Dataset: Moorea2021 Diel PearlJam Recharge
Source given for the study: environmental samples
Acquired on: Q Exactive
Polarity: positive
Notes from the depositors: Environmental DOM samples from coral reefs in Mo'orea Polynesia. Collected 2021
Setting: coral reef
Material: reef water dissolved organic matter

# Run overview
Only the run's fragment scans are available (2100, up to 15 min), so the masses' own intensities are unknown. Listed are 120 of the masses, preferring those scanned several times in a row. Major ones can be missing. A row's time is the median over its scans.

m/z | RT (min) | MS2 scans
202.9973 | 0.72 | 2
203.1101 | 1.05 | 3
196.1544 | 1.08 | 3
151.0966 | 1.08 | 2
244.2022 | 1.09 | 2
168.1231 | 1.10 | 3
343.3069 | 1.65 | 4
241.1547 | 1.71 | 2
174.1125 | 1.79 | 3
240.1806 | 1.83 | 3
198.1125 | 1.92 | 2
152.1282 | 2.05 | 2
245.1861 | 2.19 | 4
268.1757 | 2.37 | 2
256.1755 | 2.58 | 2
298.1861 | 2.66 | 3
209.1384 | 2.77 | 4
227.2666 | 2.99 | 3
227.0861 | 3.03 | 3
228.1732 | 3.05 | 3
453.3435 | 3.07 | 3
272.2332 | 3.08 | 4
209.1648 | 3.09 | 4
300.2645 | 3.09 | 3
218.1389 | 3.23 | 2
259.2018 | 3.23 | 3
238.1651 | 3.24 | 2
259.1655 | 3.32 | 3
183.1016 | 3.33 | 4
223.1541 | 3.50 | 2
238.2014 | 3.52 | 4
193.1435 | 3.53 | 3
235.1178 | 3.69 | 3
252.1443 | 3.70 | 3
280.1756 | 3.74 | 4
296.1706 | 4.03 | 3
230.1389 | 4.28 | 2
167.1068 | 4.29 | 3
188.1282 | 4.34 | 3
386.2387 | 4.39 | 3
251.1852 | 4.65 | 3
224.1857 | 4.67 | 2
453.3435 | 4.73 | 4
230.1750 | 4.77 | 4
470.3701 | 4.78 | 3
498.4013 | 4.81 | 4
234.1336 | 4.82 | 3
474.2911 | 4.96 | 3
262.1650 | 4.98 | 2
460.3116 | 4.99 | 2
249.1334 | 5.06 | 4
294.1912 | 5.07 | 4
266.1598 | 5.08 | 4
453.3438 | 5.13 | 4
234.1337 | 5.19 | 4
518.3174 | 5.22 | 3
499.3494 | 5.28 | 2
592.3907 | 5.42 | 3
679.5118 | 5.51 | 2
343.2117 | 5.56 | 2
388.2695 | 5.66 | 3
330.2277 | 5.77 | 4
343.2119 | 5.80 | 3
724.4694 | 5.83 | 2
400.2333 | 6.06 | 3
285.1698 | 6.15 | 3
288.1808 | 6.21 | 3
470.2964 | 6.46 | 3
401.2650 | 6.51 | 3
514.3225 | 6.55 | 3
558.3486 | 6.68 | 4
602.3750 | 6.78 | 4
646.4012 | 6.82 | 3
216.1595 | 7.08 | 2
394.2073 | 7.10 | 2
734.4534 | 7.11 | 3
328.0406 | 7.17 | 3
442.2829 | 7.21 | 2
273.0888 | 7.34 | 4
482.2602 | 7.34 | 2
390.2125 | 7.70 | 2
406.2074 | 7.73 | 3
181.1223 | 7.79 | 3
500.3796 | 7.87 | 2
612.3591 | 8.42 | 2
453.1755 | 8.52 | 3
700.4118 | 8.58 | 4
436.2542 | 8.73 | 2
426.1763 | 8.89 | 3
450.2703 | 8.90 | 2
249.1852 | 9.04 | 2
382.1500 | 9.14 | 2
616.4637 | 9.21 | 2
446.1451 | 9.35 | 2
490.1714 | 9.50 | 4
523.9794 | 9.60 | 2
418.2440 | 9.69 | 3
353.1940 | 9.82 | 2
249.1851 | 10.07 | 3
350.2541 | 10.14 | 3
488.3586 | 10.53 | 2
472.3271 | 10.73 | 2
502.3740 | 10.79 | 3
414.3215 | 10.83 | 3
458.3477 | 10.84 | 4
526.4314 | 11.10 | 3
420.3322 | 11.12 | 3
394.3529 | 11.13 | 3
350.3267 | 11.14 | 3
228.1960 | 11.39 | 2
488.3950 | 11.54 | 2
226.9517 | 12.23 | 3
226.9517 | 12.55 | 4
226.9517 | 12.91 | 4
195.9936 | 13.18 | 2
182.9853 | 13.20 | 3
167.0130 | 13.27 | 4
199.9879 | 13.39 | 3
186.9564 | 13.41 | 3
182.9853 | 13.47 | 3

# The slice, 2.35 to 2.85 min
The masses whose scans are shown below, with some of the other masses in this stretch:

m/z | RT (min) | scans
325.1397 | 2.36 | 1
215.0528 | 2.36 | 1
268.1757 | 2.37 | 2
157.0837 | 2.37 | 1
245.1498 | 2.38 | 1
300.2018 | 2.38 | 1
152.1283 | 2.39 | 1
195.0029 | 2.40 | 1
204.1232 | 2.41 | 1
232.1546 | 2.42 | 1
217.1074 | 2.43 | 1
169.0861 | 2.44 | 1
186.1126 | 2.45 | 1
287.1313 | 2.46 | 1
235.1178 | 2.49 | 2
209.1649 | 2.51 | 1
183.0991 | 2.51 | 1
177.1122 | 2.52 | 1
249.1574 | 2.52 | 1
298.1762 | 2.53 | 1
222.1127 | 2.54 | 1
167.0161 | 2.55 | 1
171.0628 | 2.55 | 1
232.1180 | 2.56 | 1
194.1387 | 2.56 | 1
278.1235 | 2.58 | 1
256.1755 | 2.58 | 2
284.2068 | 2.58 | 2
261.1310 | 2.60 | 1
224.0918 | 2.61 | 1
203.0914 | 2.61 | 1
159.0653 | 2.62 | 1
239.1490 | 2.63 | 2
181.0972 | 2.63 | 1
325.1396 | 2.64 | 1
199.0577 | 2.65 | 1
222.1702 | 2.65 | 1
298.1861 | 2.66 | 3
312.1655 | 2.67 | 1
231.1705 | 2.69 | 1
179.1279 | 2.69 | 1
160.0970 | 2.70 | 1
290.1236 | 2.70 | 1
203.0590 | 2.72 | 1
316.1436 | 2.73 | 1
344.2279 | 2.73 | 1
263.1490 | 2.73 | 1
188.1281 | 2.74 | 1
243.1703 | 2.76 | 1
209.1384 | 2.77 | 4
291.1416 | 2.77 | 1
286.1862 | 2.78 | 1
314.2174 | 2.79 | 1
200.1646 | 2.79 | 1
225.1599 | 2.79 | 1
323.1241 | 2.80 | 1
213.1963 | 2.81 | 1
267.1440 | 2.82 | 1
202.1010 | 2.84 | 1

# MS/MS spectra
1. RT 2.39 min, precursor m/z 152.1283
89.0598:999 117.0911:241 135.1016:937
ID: [M+NH4]+ of C6H14O3, probably 2-(2-Ethoxyethoxy)ethanol, CCOCCOCCO. Class: Organooxygen compounds.
Candidates for C6H14O3 [M+NH4]+, with the chance of each:
0.77 2-(2-Ethoxyethoxy)ethanol, CCOCCOCCO
0.23 something else
Fragment ions:
89.0598 = C4H9O2+
117.0911 = C6H13O2+
135.1016 = C6H15O3+

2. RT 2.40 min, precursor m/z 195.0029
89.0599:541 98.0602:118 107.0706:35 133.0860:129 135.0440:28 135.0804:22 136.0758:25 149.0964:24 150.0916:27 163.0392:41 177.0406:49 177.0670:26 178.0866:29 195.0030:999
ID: No formula scored well. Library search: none.

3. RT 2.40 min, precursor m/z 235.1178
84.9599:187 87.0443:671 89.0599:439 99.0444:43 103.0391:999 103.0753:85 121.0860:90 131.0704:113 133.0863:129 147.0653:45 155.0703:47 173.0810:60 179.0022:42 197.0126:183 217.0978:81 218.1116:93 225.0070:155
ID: Ion C10H19O6+, likely [M+H]+ of C10H18O6; structure open.
Fragment ions:
87.0443 = C4H7O2+
89.0599 = C4H9O2+
99.0444 = C5H7O2+
103.0391 = C4H7O3+
103.0753 = C5H11O2+
121.0860 = C5H13O3+
131.0704 = C6H11O3+
133.0863 = C6H13O3+
147.0653 = C6H11O4+
155.0703 = C8H11O3+
173.0810 = C8H13O4+

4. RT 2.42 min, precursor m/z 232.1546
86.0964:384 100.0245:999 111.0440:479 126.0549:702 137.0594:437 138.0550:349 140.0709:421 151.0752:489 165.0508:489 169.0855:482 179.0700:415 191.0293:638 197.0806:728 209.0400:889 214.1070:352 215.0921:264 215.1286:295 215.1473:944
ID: Ion formula probably C11H22NO4+. This scan alone may not settle the call.

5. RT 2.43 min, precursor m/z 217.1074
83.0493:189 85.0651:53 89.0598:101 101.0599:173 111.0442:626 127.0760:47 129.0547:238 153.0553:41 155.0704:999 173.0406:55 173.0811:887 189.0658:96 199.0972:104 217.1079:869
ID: [M+H]+ of C10H16O5; a weak lead is Lactone G (AA-DEG), O=C1CCCCC(=O)OCCOCCO1 or something close to it.
Candidates for C10H16O5 [M+H]+, with the chance of each:
0.42 Lactone G (AA-DEG), O=C1CCCCC(=O)OCCOCCO1
0.58 something else
Fragment ions:
83.0493 = C5H7O+
85.0651 = C5H9O+
89.0598 = C4H9O2+
101.0599 = C5H9O2+
111.0442 = C6H7O2+
127.0760 = C7H11O2+
129.0547 = C6H9O3+
153.0553 = C8H9O3+
155.0704 = C8H11O3+
173.0811 = C8H13O4+
199.0972 = C10H15O4+
217.1079 = C10H17O5+ (precursor)

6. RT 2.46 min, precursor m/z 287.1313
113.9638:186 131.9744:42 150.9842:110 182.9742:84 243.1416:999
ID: Neutral losses: CO2 to 243.1416. Tentative formulas, best first: C14H23O4S+ 0.10. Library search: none.

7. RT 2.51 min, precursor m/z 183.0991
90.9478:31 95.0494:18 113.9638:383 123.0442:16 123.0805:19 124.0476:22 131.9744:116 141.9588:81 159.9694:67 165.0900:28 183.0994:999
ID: Ion formula probably C6H11N6O+. The call may need more than this one scan.

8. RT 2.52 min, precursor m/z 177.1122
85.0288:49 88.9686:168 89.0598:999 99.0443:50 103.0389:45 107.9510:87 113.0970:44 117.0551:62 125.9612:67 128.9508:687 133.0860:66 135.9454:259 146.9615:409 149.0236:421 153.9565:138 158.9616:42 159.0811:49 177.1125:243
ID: Composition C8H17O4+; not identified further. Much of the strong signal is not assigned to this ion.

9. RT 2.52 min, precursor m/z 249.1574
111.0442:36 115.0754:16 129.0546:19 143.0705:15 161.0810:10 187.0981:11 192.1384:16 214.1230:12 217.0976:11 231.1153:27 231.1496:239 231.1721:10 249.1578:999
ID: Composition C12H22N2NaO2+; not identified further. This ion alone may not settle the call.

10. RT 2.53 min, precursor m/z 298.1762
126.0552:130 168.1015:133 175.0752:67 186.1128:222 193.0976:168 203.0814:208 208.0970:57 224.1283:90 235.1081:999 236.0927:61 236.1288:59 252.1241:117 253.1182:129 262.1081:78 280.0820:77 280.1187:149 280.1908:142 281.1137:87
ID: Ion formula probably C14H24N3O4+.
Fragment ions:
126.0552 = C6H8NO2+
168.1015 = C9H14NO2+
175.0752 = C11H11O2+
186.1128 = C9H16NO3+
193.0976 = C10H13N2O2+
203.0814 = C11H11N2O2+
208.0970 = C11H14NO3+
224.1283 = C12H18NO3+
235.1081 = C12H15N2O3+
236.1288 = C13H18NO3+
252.1241 = C13H18NO4+
253.1182 = C12H17N2O4+

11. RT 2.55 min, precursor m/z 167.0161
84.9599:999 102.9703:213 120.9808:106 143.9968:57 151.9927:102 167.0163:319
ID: Likely iron adduct ion: FeC7H11O+.

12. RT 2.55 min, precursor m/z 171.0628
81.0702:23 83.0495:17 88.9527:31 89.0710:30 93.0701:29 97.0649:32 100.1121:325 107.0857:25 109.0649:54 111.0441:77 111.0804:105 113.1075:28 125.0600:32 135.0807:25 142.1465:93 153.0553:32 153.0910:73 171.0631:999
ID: Ion formula probably C6H12NaO4+. The call may need more than this one scan.

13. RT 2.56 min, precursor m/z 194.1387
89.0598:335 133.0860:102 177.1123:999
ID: Composition C8H20NO4+; not identified further.
Fragment ions:
89.0598 = C4H9O2+
133.0860 = C6H13O3+
177.1123 = C8H17O4+

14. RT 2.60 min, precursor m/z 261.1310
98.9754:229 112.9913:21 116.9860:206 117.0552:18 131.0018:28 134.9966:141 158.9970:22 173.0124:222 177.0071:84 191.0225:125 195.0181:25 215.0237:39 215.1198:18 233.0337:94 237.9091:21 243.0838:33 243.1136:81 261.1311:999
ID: Composition C10H22NaO6+; not identified further. This ion alone may not settle the call.

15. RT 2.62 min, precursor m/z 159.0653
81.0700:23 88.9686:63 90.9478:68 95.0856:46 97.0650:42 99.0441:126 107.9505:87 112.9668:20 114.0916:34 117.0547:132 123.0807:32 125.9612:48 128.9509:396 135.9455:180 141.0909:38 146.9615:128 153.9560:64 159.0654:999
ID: Reads as inorganic or metal-containing ion.

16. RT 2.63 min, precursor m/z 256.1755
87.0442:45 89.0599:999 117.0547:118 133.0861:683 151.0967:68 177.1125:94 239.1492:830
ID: Best structure, with high confidence: pentaethylene glycol, OCCOCCOCCOCCOCCO (C10H22O6, [M+NH4]+). Class: Organooxygen compounds.
Candidates for C10H22O6 [M+NH4]+, with the chance of each:
0.91 pentaethylene glycol, OCCOCCOCCOCCOCCO
0.09 something else
Fragment ions:
87.0442 = C4H7O2+
89.0599 = C4H9O2+
117.0547 = C5H9O3+
133.0861 = C6H13O3+
151.0967 = C6H15O4+
177.1125 = C8H17O4+
239.1492 = C10H23O6+

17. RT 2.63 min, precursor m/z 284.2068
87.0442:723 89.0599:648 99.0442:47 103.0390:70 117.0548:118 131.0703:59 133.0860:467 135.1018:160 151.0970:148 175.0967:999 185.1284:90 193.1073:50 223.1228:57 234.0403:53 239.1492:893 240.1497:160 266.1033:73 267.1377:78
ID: Ion C12H30NO6+, likely [M+NH4]+ of C12H26O6; structure open. This scan alone may not settle the call.
Fragment ions:
87.0442 = C4H7O2+
89.0599 = C4H9O2+
99.0442 = C5H7O2+
103.0390 = C4H7O3+
117.0548 = C5H9O3+
131.0703 = C6H11O3+
133.0860 = C6H13O3+
135.1018 = C6H15O3+
151.0970 = C6H15O4+
239.1492 = C10H23O6+

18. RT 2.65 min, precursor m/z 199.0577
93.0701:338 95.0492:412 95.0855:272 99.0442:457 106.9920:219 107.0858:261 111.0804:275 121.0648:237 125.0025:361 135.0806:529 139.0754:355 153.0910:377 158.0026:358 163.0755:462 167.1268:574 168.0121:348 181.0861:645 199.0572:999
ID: Fragments with one fitting formula: 99.0442 C5H7O2+. No formula scored well. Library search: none.

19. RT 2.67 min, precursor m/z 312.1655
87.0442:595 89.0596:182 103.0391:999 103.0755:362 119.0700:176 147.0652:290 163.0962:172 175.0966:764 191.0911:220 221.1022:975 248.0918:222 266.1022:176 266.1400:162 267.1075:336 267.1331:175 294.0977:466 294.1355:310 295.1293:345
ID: Ion C12H26NO8+, likely [M+NH4]+ of C12H22O8; structure open. This scan alone may not settle the call.
Fragment ions:
87.0442 = C4H7O2+
89.0596 = C4H9O2+
103.0391 = C4H7O3+
103.0755 = C5H11O2+
119.0700 = C5H11O3+
147.0652 = C6H11O4+
163.0962 = C7H15O4+
175.0966 = C8H15O4+
191.0911 = C8H15O5+
221.1022 = C9H17O6+
267.1075 = C10H19O8+

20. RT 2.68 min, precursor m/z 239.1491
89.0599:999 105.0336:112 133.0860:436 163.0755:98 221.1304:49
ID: Elutes with scan 16, and together they fit one molecule, C10H22O6, as [M+NH4]+ there and [M+H]+ here. [M+H]+ of C10H22O6; best candidate, uncertain: pentaethylene glycol, OCCOCCOCCOCCOCCO. Class: Organooxygen compounds.
Candidates for C10H22O6 [M+H]+, with the chance of each:
0.70 pentaethylene glycol, OCCOCCOCCOCCOCCO
0.30 something else
Fragment ions:
89.0599 = C4H9O2+
105.0336 = C7H5O+
133.0860 = C6H13O3+

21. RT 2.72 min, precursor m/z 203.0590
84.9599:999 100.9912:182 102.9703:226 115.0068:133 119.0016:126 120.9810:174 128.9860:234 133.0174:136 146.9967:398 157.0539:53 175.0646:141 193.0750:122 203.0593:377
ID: Likely calcium adduct ion: CaC7H15O4+.

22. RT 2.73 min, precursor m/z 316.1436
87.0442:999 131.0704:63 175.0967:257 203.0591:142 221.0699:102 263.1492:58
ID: Fragments with one fitting formula: 131.0704 C6H11O3+, 87.0442 C4H7O2+. No formula scored well. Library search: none.

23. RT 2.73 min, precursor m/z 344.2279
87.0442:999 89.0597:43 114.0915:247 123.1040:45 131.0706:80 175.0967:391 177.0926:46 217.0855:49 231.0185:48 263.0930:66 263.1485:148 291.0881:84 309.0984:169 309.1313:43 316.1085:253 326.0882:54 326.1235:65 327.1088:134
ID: Ion formula probably C14H34NO8+.
Fragment ions:
87.0442 = C4H7O2+
89.0597 = C4H9O2+
131.0706 = C6H11O3+
175.0967 = C8H15O4+
263.1485 = C12H23O6+

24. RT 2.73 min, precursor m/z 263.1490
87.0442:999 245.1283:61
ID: Fragments with one fitting formula: 87.0442 C4H7O2+. Tentative formulas, best first: C12H23O6+ 0.57. If right, neutral C12H22O6, [M+H]+. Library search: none.

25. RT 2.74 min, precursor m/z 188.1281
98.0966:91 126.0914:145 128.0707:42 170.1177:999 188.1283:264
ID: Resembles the [M+H]+ spectrum of a known compound (CCCNC(C=O)C(O)C(O)C(O)CO, m/z 222.1336); the precursor differs by -H2O2. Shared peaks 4, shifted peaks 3. Ion C9H18NO3+, neutral C9H17NO3. The scaffold is a hypothesis.
Fragment ions:
98.0966 = C6H12N+
126.0914 = C7H12NO+
170.1177 = C9H16NO2+
188.1283 = C9H18NO3+ (precursor)

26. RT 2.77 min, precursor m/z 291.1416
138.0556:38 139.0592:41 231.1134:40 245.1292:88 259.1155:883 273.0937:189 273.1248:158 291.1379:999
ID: Neutral losses: CH4O to 259.1155. Tentative formulas, best first: C17H23O2S+ 0.23. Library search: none.

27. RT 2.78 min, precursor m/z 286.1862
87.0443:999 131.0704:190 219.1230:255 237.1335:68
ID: Ion C11H28NO7+, likely [M+NH4]+ of C11H24O7; structure open.
Candidates for C11H24O7 [M+NH4]+, with the chance of each:
0.15 COC(O)COCCOCCOCCOCCO
0.85 something else
Fragment ions:
87.0443 = C4H7O2+
131.0704 = C6H11O3+
219.1230 = C10H19O5+
237.1335 = C10H21O6+

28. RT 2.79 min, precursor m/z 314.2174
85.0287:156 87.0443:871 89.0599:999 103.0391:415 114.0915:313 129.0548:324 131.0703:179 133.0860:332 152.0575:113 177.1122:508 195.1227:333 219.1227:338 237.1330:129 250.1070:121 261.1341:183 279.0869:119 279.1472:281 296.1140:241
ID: Ion formula probably C13H32NO7+. The call may need more than this one scan.
Fragment ions:
85.0287 = C4H5O2+
87.0443 = C4H7O2+
89.0599 = C4H9O2+
103.0391 = C4H7O3+
129.0548 = C6H9O3+
131.0703 = C6H11O3+
133.0860 = C6H13O3+
195.1227 = C8H19O5+
219.1227 = C10H19O5+
237.1330 = C10H21O6+

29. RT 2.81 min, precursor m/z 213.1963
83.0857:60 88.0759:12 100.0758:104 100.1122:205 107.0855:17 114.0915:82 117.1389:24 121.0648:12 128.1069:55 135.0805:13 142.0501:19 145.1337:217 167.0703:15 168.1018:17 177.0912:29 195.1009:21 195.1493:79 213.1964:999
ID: Ion formula probably C12H25N2O+.
Fragment ions:
83.0857 = C6H11+
88.0759 = C4H10NO+
100.0758 = C5H10NO+
100.1122 = C6H14N+
107.0855 = C8H11+
114.0915 = C6H12NO+
117.1389 = C6H17N2+
128.1069 = C7H14NO+
145.1337 = C7H17N2O+
213.1964 = C12H25N2O+ (precursor)

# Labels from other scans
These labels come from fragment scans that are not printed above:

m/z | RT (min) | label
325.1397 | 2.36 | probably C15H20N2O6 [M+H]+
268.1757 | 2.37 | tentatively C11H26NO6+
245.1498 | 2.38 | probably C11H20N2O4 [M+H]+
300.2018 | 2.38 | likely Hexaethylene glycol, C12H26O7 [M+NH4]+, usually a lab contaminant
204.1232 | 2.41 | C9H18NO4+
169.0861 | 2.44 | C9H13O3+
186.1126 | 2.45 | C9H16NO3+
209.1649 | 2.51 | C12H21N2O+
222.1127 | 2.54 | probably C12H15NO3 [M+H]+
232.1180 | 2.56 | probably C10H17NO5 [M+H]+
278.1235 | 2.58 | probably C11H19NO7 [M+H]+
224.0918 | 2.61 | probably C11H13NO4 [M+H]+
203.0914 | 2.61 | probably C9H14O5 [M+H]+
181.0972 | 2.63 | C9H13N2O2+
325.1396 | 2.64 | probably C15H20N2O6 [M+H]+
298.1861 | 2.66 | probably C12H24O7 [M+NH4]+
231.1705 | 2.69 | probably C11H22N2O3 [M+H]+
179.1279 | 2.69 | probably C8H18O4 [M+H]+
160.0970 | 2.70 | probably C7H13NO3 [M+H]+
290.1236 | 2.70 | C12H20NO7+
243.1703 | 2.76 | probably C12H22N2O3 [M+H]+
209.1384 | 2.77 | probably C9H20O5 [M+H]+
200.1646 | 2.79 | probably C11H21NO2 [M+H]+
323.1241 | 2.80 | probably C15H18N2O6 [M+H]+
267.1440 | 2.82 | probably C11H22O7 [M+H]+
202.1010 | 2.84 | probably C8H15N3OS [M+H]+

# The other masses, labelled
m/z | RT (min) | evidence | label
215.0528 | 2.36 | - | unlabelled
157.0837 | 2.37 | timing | probably [M+Na]+ of the molecule that gives 152.1283 (likely 2-(2-Ethoxyethoxy)ethanol), usually a lab contaminant
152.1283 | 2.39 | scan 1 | likely 2-(2-Ethoxyethoxy)ethanol, C6H14O3 [M+NH4]+, usually a lab contaminant
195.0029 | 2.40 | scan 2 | unlabelled
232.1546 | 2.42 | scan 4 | tentatively C11H22NO4+
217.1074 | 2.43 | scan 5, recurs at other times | tentatively Lactone G (AA-DEG) or an isomer, C10H16O5 [M+H]+, usually a lab contaminant (perhaps background, or a peak's tail)
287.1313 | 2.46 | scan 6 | unlabelled
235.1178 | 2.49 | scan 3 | probably C10H18O6 [M+H]+
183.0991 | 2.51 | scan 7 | tentatively C6H11N6O+
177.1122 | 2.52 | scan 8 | probably C8H17O4+ (the spectrum may be mixed)
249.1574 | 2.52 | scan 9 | probably C12H22N2NaO2+
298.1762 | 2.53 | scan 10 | tentatively C14H24N3O4+
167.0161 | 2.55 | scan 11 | probably an iron adduct ion
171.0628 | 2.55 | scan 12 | tentatively C6H12NaO4+
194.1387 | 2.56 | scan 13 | C8H20NO4+
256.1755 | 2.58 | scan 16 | pentaethylene glycol, C10H22O6 [M+NH4]+, usually a lab contaminant
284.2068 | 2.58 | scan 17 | probably C12H26O6 [M+NH4]+
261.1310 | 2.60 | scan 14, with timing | probably [M+Na]+ of the molecule that gives 256.1755 (pentaethylene glycol), usually a lab contaminant
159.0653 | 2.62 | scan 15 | probably an inorganic or metal-containing ion
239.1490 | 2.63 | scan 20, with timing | probably [M+H]+ of the molecule that gives 256.1755 (pentaethylene glycol), usually a lab contaminant
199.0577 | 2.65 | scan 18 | unlabelled
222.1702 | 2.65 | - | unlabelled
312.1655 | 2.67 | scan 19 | probably C12H22O8 [M+NH4]+
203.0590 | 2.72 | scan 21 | probably a calcium adduct ion
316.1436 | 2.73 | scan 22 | unlabelled
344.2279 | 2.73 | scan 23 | tentatively C14H34NO8+, in a PEG-type series, so probably a contaminant
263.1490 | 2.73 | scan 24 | unlabelled
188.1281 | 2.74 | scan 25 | probably C9H17NO3 [M+H]+
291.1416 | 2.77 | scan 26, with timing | probably [M+Na]+ of the molecule that gives 286.1862 (C11H24O7)
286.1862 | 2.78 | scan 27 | probably C11H24O7 [M+NH4]+
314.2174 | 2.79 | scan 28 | tentatively C13H32NO7+
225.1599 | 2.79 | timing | probably [M+H-H2O]+ of the molecule that gives 243.1703 (C12H22N2O3)
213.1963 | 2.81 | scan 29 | tentatively C12H25N2O+

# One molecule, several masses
- At 2.39 min, 2 masses probably come from one molecule, likely 2-(2-Ethoxyethoxy)ethanol (C6H14O3), usually a lab contaminant: 152.1283 [M+NH4]+ and 157.0837 [M+Na]+.
- At 2.58 min, 3 masses probably come from one molecule, pentaethylene glycol (C10H22O6), usually a lab contaminant: 256.1755 [M+NH4]+, 239.1490 [M+H]+ and 261.1310 [M+Na]+.
- At 2.76 min, 2 masses probably come from one molecule, C12H22N2O3: 243.1703 [M+H]+ and 225.1599 [M+H-H2O]+.
- At 2.78 min, 2 masses probably come from one molecule, C11H24O7: 286.1862 [M+NH4]+ and 291.1416 [M+Na]+.